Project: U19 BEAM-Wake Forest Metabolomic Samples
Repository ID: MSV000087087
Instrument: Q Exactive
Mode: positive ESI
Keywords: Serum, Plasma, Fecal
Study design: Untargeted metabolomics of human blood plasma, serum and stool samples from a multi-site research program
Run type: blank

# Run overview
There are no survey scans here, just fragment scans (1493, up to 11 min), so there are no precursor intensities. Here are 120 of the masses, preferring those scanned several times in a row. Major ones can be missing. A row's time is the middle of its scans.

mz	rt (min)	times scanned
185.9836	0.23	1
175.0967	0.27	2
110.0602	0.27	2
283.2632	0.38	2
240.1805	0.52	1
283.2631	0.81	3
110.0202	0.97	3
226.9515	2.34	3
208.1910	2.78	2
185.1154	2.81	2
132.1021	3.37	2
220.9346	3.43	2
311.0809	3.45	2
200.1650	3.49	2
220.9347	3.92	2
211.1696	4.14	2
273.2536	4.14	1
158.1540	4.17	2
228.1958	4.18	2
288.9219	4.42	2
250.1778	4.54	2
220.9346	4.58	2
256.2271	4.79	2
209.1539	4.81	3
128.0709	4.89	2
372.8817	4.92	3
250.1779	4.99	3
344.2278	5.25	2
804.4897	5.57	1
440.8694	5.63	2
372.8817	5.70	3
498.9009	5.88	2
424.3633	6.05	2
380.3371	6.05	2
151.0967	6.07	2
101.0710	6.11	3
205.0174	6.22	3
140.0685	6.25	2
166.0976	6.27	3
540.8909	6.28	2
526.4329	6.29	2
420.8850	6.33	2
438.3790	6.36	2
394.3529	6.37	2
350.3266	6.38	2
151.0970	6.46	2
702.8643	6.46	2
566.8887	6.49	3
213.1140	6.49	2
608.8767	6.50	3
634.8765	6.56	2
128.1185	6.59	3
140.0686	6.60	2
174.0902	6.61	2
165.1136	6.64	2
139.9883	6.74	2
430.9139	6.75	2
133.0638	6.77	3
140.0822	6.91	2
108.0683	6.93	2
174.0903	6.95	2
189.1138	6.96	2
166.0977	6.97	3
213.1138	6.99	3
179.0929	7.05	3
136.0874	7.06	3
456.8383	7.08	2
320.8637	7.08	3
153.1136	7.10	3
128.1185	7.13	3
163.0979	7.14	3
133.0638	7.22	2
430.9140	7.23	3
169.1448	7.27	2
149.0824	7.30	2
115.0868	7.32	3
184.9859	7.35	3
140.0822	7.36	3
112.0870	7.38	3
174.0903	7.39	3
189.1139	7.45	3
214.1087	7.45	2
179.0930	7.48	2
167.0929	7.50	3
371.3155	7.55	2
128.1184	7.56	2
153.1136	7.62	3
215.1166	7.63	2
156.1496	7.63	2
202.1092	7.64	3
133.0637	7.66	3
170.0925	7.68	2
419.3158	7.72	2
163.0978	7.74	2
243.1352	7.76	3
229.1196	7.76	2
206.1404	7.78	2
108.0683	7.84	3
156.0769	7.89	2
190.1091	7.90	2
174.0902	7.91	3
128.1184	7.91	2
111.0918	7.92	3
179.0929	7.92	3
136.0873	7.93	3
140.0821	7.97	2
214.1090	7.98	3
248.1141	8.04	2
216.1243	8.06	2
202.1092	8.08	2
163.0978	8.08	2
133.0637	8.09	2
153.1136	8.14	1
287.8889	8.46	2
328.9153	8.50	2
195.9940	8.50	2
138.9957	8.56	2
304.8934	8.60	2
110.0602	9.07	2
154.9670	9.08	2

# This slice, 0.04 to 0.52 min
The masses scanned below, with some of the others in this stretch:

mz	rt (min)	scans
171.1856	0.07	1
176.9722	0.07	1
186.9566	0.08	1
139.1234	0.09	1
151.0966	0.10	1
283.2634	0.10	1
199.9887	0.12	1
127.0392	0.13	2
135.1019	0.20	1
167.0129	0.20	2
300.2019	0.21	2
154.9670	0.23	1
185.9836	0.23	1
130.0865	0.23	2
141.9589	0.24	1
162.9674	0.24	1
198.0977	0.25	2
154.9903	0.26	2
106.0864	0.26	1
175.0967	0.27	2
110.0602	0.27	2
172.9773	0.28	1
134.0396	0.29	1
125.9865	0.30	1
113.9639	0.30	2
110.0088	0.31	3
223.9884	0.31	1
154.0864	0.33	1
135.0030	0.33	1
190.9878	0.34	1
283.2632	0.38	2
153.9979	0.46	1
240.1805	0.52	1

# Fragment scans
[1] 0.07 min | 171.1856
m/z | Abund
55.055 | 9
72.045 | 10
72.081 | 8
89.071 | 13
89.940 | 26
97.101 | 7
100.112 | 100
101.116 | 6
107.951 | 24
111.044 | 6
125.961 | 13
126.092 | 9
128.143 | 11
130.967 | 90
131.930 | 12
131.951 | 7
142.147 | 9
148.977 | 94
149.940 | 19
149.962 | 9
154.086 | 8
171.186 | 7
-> Composition C10H23N2+; not identified further. A better scan would help confirm this. Some main peaks are unassigned, so the spectrum may be mixed.

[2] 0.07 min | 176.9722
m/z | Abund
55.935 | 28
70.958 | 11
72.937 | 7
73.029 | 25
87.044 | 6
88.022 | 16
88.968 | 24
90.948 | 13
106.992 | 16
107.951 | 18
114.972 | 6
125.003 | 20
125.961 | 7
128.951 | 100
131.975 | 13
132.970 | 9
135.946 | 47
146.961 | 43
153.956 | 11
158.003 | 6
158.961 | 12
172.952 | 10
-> Likely inorganic or metal-containing ion.

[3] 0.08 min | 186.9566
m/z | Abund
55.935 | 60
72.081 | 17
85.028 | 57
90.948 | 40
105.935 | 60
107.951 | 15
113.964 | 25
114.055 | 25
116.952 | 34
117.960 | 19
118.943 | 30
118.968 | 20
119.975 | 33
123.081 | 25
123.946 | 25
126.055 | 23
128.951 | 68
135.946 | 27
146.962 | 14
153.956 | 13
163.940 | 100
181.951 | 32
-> Likely inorganic or metal-containing ion.

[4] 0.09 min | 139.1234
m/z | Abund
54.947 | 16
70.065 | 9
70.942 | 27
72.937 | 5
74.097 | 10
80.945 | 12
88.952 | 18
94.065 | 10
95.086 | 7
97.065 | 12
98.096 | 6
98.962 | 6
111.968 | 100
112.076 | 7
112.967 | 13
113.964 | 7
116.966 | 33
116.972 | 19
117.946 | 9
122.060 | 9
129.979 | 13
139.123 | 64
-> Best ion formula, uncertain: C8H15N2+. This spectrum alone may not be enough to confirm it. Some main peaks are unassigned, so the spectrum may be mixed.

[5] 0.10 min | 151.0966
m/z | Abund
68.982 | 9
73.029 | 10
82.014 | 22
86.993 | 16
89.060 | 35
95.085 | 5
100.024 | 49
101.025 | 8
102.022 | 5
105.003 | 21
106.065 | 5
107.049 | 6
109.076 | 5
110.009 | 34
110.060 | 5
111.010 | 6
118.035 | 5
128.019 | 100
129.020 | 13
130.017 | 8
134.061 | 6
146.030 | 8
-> Likely formula C6H14O4 ([M+H]+, ion C6H15O4+). Some main peaks are unassigned, so the spectrum may be mixed.

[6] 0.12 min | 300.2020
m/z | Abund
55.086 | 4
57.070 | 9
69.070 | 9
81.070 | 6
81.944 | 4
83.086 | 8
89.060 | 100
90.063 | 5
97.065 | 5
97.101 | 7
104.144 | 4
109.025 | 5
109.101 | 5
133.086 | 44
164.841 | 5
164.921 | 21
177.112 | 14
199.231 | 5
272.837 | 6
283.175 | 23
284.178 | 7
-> Losses from the precursor: NH3 to 283.175. [M+NH4]+ of C12H26O7; best candidate, uncertain: Hexaethylene glycol, OCCOCCOCCOCCOCCOCCO. Likely class: Organooxygen compounds.
Possible structures for C12H26O7 [M+NH4]+ (probability):
  Hexaethylene glycol, OCCOCCOCCOCCOCCOCCO: 66%
  something else: 34%

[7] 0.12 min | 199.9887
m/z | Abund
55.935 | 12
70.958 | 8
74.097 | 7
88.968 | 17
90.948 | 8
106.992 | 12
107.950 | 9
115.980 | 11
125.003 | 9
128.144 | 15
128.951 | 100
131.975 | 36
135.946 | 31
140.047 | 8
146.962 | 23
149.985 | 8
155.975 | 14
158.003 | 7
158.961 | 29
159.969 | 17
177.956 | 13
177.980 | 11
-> Likely inorganic or metal-containing ion.

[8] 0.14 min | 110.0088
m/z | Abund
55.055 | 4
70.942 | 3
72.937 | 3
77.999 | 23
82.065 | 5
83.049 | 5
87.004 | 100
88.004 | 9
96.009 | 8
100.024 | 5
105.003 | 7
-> Likely magnesium adduct ion: MgC3H4NO2+.

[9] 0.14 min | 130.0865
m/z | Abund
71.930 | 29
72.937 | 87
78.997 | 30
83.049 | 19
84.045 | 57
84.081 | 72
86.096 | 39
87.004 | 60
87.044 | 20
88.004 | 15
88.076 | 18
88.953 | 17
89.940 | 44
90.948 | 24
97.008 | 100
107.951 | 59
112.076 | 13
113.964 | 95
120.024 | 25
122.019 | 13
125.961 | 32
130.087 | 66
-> Losses from the precursor: C2H2O to 88.076, CO2 to 86.096, CH2O2 to 84.081, C2H6O to 84.045. Likely formula C6H11NO2 ([M+H]+, ion C6H12NO2+). Some main peaks are unassigned, so the spectrum may be mixed.

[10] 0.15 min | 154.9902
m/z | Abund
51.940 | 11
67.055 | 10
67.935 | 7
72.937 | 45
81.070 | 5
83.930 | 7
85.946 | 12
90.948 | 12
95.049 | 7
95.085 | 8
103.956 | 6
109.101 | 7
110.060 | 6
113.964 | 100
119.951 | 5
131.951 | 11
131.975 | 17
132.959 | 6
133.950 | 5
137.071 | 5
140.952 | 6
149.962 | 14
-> Likely inorganic or metal-containing ion.

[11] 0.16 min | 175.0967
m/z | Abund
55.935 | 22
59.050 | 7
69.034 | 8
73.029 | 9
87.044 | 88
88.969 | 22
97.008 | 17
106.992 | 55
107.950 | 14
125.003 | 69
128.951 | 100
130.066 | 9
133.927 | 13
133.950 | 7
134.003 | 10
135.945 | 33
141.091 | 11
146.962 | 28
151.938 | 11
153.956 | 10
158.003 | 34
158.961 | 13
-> Best ion formula, uncertain: C8H15O4+. This spectrum alone may not be enough to confirm it. Some main peaks are unassigned, so the spectrum may be mixed.

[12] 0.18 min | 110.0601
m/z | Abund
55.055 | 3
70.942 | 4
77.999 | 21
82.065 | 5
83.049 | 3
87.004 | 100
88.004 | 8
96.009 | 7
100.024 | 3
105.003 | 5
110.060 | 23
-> Best ion formula, uncertain: C6H8NO+. Some main peaks are unassigned, so the spectrum may be mixed.

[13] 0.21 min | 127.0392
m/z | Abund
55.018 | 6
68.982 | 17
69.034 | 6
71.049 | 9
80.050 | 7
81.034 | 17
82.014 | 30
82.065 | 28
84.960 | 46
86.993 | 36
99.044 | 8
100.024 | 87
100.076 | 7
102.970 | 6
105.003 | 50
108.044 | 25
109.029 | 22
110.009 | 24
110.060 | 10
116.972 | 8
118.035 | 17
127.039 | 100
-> Losses from the precursor: H2O to 109.029, CH2O2 to 81.034. Composition C6H7O3+; not identified further. A better scan would help confirm this. Some main peaks are unassigned, so the spectrum may be mixed.

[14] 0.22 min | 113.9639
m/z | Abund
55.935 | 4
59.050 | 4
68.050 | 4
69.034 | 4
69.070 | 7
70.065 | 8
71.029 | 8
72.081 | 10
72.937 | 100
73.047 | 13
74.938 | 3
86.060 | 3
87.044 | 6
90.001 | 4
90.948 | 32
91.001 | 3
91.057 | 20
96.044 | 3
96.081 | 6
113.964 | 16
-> Likely iron adduct ion: FeC2H4NO+.

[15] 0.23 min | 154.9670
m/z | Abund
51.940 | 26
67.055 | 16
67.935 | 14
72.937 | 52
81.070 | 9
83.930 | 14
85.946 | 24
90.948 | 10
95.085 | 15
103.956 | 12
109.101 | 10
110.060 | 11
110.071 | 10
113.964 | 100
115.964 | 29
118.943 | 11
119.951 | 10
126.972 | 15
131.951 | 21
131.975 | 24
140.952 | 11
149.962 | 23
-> Likely inorganic or metal-containing ion.

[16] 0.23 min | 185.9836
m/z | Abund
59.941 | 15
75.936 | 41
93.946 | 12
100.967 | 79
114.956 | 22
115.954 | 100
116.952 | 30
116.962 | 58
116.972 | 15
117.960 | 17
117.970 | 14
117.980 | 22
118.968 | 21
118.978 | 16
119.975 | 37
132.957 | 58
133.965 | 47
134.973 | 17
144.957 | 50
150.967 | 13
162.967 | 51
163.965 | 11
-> Likely inorganic or metal-containing ion.

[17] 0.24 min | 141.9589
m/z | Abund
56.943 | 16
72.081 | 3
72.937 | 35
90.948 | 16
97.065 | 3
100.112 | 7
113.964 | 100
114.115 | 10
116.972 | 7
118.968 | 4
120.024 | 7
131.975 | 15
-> Likely inorganic or metal-containing ion.

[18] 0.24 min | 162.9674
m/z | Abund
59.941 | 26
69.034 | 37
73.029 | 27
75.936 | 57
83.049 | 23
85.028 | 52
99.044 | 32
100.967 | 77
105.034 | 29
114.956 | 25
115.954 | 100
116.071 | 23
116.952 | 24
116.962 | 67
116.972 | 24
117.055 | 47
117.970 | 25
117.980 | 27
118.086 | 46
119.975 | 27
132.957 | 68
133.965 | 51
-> Likely inorganic or metal-containing ion.

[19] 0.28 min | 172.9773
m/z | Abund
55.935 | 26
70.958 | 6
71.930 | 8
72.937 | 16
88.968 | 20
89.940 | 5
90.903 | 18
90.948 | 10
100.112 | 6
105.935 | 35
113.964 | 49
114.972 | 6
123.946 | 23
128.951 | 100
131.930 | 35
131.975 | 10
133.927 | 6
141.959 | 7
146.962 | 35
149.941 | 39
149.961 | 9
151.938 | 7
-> Likely inorganic or metal-containing ion.

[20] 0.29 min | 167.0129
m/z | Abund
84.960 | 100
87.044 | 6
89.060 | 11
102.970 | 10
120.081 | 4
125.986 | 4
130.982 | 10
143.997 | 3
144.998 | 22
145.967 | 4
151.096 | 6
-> Likely inorganic or metal-containing ion.

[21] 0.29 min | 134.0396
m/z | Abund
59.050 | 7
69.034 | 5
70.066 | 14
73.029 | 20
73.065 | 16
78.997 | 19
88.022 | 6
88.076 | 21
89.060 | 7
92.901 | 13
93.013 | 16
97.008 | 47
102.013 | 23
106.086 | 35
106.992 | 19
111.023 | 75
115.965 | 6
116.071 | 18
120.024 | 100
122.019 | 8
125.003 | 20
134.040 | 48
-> Losses from the precursor: CH4O to 102.013. By mass alone: 89.060 C4H9O2+, 73.065 C4H9O+, 73.029 C3H5O2+, 59.050 C3H7O+.

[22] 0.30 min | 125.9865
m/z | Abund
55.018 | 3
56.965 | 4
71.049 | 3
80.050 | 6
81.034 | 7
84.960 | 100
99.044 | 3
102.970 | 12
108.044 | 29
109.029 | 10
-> Likely calcium adduct ion: CaC3H4NO2+.

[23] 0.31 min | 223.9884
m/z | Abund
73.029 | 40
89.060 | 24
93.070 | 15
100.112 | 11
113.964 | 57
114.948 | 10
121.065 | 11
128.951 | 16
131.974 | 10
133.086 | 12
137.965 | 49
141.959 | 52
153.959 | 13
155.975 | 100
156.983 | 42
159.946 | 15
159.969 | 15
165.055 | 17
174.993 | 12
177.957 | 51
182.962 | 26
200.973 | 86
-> Likely inorganic or metal-containing ion. A better scan would help confirm this.

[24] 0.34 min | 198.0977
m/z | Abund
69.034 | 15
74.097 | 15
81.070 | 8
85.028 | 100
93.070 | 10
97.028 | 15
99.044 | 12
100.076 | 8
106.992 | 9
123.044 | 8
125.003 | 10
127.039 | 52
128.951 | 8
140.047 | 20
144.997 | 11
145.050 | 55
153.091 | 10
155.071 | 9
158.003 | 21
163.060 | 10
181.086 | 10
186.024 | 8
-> Losses from the precursor: H2O + NH3 to 163.060. Best ion formula, uncertain: C6H16NO6+.

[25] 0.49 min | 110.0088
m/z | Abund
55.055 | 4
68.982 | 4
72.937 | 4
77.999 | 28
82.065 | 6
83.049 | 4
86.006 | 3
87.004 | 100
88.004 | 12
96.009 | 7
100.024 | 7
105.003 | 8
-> Likely magnesium adduct ion: MgC3H4NO2+.

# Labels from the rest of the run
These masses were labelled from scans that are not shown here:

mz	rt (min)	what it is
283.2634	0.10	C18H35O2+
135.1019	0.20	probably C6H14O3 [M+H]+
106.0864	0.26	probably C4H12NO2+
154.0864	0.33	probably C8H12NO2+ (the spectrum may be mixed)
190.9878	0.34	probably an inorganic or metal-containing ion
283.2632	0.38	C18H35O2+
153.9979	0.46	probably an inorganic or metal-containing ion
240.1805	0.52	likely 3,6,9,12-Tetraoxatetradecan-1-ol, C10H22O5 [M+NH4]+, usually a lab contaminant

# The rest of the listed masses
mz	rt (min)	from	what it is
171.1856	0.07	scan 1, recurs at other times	probably C10H23N2+ (the spectrum may be mixed) (perhaps background, or a peak's tail)
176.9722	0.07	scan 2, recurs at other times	probably an inorganic or metal-containing ion (perhaps background, or a peak's tail)
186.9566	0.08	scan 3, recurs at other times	probably an inorganic or metal-containing ion (perhaps background, or a peak's tail)
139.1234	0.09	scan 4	tentatively C8H15N2+ (the spectrum may be mixed)
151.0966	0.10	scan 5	probably C6H14O4 [M+H]+ (the spectrum may be mixed)
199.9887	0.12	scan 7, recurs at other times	probably an inorganic or metal-containing ion (perhaps background, or a peak's tail)
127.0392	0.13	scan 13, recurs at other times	probably C6H7O3+ (the spectrum may be mixed) (perhaps background, or a peak's tail)
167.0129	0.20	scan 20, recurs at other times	probably an inorganic or metal-containing ion (perhaps background, or a peak's tail)
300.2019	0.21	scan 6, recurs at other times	tentatively Hexaethylene glycol, C12H26O7 [M+NH4]+, usually a lab contaminant (perhaps background, or a peak's tail)
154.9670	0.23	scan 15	probably an inorganic or metal-containing ion
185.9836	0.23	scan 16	probably an inorganic or metal-containing ion
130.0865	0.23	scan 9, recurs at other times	probably C6H11NO2 [M+H]+ (the spectrum may be mixed) (perhaps background, or a peak's tail)
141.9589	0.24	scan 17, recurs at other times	probably an inorganic or metal-containing ion (perhaps background, or a peak's tail)
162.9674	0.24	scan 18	probably an inorganic or metal-containing ion
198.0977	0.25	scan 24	tentatively C6H16NO6+
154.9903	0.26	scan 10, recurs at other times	probably an inorganic or metal-containing ion (perhaps background, or a peak's tail)
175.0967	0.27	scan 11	tentatively C8H15O4+ (the spectrum may be mixed)
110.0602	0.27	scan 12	tentatively C6H8NO+ (the spectrum may be mixed)
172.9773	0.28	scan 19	probably an inorganic or metal-containing ion
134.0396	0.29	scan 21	no label
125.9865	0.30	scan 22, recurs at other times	probably a calcium adduct ion (perhaps background, or a peak's tail)
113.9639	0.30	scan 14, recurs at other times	probably an iron adduct ion (perhaps background, or a peak's tail)
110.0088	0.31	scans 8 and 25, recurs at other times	probably a magnesium adduct ion (perhaps background, or a peak's tail)
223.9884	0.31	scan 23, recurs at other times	probably an inorganic or metal-containing ion (perhaps background, or a peak's tail)
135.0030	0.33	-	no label